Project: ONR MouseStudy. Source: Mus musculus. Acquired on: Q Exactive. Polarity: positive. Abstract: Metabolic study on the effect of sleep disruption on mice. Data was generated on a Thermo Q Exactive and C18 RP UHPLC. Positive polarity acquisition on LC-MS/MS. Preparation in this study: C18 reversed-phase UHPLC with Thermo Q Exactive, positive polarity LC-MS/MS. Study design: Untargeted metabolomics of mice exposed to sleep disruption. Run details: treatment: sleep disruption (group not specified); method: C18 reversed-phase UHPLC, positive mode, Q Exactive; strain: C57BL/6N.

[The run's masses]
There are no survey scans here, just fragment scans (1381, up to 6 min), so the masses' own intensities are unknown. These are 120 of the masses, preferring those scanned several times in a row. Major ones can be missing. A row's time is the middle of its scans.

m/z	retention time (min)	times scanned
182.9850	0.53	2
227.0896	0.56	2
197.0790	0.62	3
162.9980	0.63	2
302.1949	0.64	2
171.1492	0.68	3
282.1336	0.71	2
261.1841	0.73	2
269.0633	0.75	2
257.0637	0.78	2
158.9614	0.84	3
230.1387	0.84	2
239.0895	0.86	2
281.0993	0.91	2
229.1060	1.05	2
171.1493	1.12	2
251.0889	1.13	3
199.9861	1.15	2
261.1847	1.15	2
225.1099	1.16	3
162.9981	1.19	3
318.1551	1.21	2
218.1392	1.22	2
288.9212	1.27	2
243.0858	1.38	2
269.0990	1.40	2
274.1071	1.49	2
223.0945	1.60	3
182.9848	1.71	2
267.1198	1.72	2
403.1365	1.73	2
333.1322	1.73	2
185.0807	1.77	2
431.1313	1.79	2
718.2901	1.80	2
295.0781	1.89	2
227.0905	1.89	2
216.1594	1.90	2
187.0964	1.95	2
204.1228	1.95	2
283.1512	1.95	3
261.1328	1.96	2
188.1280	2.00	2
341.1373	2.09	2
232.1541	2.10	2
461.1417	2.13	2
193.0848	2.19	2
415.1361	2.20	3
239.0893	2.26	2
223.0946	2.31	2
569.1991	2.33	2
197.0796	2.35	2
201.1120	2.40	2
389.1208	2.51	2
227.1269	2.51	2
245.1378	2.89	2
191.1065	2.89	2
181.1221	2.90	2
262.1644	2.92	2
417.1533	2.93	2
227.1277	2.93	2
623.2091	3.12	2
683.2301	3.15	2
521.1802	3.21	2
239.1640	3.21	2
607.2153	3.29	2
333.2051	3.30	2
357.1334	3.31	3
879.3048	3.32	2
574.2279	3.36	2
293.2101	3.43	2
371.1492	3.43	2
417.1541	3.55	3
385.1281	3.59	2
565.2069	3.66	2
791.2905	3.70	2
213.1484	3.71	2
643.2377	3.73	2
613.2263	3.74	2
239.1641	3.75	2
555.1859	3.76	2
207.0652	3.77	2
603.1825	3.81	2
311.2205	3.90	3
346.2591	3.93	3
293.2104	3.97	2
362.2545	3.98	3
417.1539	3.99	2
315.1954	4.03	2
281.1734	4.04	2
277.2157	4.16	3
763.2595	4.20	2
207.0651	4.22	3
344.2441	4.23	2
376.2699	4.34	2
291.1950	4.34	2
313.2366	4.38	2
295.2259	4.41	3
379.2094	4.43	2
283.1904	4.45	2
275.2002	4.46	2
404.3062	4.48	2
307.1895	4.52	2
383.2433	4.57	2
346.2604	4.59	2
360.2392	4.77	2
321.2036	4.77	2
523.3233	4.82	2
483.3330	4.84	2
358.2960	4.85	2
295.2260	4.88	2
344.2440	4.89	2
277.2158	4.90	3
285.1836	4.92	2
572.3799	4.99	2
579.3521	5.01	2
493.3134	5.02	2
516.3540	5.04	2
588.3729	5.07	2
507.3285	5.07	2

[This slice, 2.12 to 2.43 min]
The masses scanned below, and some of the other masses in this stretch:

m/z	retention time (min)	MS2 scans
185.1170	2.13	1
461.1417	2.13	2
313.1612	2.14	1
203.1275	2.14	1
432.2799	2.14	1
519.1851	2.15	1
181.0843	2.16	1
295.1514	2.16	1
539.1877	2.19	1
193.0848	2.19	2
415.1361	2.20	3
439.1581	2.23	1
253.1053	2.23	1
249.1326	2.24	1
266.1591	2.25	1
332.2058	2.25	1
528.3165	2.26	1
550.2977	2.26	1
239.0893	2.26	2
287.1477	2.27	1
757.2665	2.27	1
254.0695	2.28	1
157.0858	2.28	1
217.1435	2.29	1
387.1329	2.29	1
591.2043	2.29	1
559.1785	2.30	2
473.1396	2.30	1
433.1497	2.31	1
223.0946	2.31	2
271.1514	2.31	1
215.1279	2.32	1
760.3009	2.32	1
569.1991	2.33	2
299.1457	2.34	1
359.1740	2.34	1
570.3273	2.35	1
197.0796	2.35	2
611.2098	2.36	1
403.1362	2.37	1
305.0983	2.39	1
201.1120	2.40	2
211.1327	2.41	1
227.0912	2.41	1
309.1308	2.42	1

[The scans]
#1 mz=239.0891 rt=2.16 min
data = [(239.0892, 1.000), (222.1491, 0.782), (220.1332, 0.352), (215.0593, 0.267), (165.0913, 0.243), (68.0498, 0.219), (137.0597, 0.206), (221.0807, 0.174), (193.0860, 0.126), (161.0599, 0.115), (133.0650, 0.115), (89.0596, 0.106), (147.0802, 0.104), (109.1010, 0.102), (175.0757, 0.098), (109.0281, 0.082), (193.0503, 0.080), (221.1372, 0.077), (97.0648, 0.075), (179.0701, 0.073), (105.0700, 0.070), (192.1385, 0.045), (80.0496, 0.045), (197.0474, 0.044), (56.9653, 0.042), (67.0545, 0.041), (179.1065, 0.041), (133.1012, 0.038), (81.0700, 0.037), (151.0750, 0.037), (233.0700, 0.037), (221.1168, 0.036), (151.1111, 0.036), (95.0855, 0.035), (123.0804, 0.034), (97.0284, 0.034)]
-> Tentative composition C10H16NaO5+. Another ion of the same compound would help confirm this.

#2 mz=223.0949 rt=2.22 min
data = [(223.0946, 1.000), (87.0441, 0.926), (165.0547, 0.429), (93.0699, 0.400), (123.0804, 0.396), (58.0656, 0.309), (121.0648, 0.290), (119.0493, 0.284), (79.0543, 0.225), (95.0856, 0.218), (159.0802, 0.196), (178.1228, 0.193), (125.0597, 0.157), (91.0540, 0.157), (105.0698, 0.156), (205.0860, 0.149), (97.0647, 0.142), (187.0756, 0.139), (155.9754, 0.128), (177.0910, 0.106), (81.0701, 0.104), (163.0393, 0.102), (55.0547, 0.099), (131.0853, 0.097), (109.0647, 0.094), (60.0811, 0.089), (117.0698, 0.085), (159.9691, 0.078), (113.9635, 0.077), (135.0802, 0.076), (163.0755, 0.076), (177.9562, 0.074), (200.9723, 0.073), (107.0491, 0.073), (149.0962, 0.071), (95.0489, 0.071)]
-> Tentative composition C10H16NaO4+. Another ion of the same compound would help confirm this. Estimated probability 0.64.

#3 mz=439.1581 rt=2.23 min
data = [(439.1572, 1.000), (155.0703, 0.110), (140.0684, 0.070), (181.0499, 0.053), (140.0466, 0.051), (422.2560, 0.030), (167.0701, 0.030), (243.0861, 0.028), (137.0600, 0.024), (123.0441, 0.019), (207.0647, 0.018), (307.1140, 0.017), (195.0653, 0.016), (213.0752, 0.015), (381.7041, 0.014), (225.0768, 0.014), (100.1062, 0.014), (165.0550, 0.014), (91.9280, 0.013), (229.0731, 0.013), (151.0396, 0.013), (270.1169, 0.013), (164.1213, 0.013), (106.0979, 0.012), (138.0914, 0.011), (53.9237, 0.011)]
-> Tentative composition C21H27O10+. This scan alone may not settle the call. Estimated probability 0.74.
Structure candidates for C21H26O10 [M+H]+, most likely first:
- 0.12 COc1cc(C(O)C(CO)Oc2c(OC)cc(C(=O)CO)cc2OC)cc(OC)c1O (in silico)
- 0.88 something else

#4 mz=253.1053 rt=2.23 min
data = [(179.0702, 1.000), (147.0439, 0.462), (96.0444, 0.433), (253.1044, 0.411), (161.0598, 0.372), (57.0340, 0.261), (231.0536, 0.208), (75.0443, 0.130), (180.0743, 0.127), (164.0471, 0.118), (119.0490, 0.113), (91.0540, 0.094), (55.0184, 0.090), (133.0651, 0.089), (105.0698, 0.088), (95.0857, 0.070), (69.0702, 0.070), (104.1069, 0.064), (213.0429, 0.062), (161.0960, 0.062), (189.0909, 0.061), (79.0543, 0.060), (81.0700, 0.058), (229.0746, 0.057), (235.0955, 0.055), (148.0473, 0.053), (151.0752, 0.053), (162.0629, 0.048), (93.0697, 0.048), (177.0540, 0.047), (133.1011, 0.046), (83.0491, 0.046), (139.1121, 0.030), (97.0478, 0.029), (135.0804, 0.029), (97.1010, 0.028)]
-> Ion C13H17O5+, likely [M+H]+ of C13H16O5; structure open. Estimated probability 0.86.

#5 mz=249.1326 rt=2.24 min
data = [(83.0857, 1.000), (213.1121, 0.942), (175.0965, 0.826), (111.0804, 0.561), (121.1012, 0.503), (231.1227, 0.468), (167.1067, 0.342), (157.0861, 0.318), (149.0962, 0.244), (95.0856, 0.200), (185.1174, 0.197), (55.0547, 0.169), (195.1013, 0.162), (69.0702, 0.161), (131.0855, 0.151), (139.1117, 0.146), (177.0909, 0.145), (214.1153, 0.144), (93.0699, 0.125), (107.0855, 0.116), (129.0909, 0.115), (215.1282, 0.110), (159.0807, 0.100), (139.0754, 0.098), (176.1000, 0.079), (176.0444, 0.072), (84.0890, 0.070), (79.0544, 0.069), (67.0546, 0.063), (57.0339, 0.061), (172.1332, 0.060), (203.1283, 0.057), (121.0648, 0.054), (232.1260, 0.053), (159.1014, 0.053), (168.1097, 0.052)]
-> Peaks explained: 213.1121 C11H17O4+, 175.0965 C8H15O4+, 111.0804 C7H11O+, 83.0857 C6H11+. A weak lead: MG 8:1;O2, C11H20O6, [M+H]+. Estimated probability 0.56.

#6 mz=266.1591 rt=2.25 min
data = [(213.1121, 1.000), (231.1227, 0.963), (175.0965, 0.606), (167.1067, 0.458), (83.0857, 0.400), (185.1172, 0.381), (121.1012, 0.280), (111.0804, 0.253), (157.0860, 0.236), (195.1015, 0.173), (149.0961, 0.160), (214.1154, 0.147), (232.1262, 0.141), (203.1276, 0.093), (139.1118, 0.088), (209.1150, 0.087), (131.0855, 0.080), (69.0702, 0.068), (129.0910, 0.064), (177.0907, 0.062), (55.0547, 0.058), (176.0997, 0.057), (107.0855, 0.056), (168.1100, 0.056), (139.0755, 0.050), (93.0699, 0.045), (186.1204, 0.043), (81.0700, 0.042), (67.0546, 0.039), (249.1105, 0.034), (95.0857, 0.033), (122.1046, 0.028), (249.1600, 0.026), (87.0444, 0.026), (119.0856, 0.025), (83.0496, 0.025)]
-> Elutes with scan 5, and together they fit one molecule, C11H20O6, as [M+H]+ there and [M+NH4]+ here. A weak lead: MG 8:1;O2, C11H20O6, [M+NH4]+. Estimated probability 0.79.

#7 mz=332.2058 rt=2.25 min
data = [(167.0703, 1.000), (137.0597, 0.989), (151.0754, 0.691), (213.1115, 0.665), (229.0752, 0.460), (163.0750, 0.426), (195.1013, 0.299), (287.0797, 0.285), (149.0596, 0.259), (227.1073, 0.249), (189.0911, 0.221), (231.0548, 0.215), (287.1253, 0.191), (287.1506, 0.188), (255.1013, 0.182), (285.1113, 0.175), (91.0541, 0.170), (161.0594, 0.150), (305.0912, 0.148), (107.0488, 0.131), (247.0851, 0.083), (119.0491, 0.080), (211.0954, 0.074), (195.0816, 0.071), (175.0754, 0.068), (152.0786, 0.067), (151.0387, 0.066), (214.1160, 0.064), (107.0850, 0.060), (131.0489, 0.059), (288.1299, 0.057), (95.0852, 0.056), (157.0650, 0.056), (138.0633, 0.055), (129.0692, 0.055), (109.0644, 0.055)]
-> Tentative composition C16H30NO6+. The call may need more than this one scan. Estimated probability 0.61.

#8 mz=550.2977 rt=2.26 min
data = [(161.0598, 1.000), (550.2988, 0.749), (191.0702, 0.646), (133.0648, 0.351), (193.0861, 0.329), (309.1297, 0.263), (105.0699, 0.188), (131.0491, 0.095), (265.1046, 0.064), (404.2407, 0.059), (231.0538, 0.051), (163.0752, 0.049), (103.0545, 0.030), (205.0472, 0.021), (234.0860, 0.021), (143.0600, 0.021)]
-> Ion C27H45NNaO9+, likely [M+Na]+ of C27H45NO9; structure open. Another ion of the same compound would help confirm this. Estimated probability 0.85.

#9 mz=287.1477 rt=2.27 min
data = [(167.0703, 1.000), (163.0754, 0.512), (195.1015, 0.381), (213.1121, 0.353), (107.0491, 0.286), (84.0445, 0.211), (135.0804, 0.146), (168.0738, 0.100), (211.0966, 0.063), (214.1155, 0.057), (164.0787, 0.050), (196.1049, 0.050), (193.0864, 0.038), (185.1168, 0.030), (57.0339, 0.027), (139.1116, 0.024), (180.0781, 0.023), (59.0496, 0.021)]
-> Fragments: 213.1121 C11H17O4+, 211.0966 C11H15O4+, 195.1015 C11H15O3+, 167.0703 C9H11O3+, 135.0804 C9H11O+, 107.0491 C7H7O+. Ion C14H23O6+, likely [M+H]+ of C14H22O6; structure open. Estimated probability 0.84.
Structure candidates for C14H22O6 [M+H]+, most likely first:
- 0.13 COc1cc(CCCO)cc(OC)c1OC(CO)CO
- 0.87 something else

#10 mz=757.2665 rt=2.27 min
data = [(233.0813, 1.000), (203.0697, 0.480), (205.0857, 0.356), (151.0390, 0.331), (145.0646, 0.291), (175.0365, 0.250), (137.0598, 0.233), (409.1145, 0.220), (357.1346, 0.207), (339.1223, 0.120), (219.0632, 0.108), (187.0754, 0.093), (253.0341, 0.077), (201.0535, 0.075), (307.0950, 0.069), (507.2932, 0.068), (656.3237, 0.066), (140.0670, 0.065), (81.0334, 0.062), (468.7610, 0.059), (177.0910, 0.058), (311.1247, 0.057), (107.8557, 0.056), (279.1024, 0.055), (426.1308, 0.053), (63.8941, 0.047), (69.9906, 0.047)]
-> Formula candidates: C36H46NaO16+, score 0.19.

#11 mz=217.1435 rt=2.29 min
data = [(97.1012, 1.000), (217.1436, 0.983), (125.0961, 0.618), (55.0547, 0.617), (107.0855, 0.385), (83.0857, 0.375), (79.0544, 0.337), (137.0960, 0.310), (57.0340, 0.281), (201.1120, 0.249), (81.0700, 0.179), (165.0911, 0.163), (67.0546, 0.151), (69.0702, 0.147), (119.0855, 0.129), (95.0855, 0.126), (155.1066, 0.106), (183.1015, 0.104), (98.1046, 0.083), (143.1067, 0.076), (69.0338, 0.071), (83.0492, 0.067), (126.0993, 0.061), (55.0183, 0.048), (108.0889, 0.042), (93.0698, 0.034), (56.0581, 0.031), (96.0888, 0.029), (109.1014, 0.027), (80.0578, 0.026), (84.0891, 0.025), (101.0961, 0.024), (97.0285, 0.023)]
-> Assigned product ions: 125.0961 C8H13O+, 107.0855 C8H11+, 97.1012 C7H13+, 83.0857 C6H11+, 79.0544 C6H7+, 55.0547 C4H7+. A weak lead: MG 8:0;O, C11H22O5, [M+H-H2O]+. Estimated probability 0.76.

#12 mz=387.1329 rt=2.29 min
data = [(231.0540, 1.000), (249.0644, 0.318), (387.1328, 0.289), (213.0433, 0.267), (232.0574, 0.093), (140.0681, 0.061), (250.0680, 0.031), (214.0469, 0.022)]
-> Formula candidates: C15H23N4O6S+, score 0.08.

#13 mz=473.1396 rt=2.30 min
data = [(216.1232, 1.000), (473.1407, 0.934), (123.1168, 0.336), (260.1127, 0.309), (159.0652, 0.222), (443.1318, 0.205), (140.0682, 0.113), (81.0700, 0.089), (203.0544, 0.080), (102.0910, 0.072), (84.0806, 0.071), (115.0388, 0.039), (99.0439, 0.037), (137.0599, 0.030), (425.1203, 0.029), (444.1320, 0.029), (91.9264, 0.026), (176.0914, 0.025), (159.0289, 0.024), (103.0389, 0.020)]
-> Formula candidates: C19H25N2O12+, score 0.26. Neutral losses: CH2O to 443.1318. Small ions: 123.1168 C9H15+, 84.0806 C5H10N+, 81.0700 C6H9+.

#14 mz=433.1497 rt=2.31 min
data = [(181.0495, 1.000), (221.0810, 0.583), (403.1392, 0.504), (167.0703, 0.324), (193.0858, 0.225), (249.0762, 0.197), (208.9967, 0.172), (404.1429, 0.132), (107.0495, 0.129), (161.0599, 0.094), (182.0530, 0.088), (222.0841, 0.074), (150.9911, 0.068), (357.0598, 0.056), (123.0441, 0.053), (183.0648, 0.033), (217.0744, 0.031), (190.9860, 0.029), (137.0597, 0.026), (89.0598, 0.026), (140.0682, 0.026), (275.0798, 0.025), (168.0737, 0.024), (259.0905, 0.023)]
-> Peaks explained: 221.0810 C12H13O4+, 181.0495 C9H9O4+. Ion C22H25O9+, likely [M+H]+ of C22H24O9; structure open. Estimated probability 0.85.
Structure candidates for C22H24O9 [M+H]+, most likely first:
- 0.18 C=C(C(=O)c1cc(OC)c(O)c(OC)c1)C(CO)C(=O)c1cc(OC)c(O)c(OC)c1
- 0.09 COc1cc(C2OC(=O)C3C(c4cc(OC)c(O)c(OC)c4)OCC23)cc(OC)c1O (in silico)
- 0.73 something else

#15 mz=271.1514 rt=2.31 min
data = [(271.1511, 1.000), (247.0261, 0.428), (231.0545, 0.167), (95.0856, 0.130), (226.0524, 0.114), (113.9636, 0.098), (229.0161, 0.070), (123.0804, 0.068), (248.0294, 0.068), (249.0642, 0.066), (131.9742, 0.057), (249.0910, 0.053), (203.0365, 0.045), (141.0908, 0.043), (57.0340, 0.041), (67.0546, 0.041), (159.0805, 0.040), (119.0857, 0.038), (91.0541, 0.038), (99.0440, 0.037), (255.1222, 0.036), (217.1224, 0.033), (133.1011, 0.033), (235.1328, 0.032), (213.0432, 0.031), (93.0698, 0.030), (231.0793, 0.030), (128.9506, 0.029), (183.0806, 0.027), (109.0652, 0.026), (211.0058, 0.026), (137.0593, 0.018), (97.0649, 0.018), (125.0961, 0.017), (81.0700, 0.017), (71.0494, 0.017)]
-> Small ions: 119.0857 C9H11+, 95.0856 C7H11+, 91.0541 C7H7+, 67.0546 C5H7+, 57.0340 C3H5O+.

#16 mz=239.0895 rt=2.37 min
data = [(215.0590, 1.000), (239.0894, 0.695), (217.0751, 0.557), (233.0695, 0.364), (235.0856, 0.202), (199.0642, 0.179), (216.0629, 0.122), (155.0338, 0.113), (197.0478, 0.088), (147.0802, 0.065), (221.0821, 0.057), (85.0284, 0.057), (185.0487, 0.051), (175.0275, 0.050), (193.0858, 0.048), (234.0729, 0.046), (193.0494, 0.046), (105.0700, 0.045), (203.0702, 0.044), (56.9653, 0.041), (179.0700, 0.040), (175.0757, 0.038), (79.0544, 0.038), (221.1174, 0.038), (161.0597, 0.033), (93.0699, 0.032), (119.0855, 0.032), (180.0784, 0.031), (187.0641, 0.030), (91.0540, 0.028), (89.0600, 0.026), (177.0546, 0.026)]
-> Tentative composition C10H16NaO5+. This scan alone may not settle the call. Much of the strong signal is not assigned to this ion.

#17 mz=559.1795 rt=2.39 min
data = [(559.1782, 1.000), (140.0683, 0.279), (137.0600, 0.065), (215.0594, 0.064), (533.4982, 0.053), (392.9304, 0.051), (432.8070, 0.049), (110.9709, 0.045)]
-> The ion is C26H32NaO12+. This scan alone may not settle the call.

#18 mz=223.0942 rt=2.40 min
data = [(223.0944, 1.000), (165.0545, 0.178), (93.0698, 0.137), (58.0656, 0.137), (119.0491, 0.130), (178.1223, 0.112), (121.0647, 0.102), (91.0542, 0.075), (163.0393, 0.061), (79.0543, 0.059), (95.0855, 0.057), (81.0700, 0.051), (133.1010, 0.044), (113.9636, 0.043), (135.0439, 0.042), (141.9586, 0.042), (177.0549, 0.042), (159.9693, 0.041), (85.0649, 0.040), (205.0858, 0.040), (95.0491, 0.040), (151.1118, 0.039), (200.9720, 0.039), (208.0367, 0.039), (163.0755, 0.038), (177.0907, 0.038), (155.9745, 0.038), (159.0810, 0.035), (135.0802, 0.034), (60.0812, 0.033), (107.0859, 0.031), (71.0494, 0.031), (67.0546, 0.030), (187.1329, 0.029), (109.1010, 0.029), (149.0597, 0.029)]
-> Assigned product ions: 121.0647 C8H9O+, 119.0491 C8H7O+, 93.0698 C7H9+, 91.0542 C7H7+. Ion C10H16NaO4+, likely [M+Na]+ of C10H16O4; structure open. Estimated probability 0.71.
Structure candidates for C10H16O4 [M+Na]+, most likely first:
- 0.15 Camphoric acid, CC1(C(=O)O)CCC(C(=O)O)C1(C)C
- 0.85 something else

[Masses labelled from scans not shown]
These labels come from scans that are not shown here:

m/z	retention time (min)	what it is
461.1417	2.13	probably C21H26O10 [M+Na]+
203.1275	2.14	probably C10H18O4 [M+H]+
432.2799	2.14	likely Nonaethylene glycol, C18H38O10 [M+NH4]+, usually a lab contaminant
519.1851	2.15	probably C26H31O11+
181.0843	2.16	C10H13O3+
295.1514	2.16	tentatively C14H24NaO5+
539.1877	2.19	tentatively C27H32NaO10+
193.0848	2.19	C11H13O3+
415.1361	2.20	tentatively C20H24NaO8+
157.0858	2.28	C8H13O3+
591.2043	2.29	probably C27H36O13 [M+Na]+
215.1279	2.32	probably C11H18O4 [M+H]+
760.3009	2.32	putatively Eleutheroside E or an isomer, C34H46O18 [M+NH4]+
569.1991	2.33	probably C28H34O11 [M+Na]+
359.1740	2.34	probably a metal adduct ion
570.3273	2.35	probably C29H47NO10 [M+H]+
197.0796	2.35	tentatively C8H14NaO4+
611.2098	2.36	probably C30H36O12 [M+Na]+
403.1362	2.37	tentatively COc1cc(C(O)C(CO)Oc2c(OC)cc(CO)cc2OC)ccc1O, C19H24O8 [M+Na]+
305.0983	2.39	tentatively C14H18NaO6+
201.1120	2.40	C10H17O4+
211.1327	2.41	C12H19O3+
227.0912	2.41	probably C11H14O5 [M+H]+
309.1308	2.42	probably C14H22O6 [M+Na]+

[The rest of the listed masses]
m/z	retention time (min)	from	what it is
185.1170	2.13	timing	probably [M+H-H2O]+ of the molecule that gives 203.1275 (C10H18O4)
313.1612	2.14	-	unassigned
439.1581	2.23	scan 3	tentatively C21H27O10+
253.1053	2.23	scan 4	probably C13H16O5 [M+H]+
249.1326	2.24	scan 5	tentatively MG 8:1;O2, C11H20O6 [M+H]+
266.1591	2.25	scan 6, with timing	probably [M+NH4]+ of the molecule that gives 249.1326 (tentatively MG 8:1;O2)
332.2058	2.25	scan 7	tentatively C16H30NO6+
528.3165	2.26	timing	probably [M+H]+ of the molecule that gives 550.2977 (C27H45NO9)
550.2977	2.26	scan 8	probably C27H45NO9 [M+Na]+
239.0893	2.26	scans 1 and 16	tentatively C10H16NaO5+
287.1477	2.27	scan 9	probably C14H22O6 [M+H]+
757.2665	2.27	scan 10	unassigned
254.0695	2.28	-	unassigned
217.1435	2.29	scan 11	tentatively MG 8:0;O, C11H22O5 [M+H-H2O]+
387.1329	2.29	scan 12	unassigned
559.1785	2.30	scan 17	probably C26H32NaO12+
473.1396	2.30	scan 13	unassigned
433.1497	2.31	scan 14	probably C22H24O9 [M+H]+
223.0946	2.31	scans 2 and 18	probably C10H16O4 [M+Na]+
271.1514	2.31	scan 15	unassigned
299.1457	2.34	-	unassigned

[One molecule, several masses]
- At 2.14 min, 2 masses probably come from one molecule, C10H18O4: 203.1275 [M+H]+ and 185.1170 [M+H-H2O]+.
- At 2.24 min, 2 masses probably come from one molecule, tentatively MG 8:1;O2 (C11H20O6): 249.1326 [M+H]+ and 266.1591 [M+NH4]+.
- At 2.26 min, 2 masses probably come from one molecule, C27H45NO9: 550.2977 [M+Na]+ and 528.3165 [M+H]+.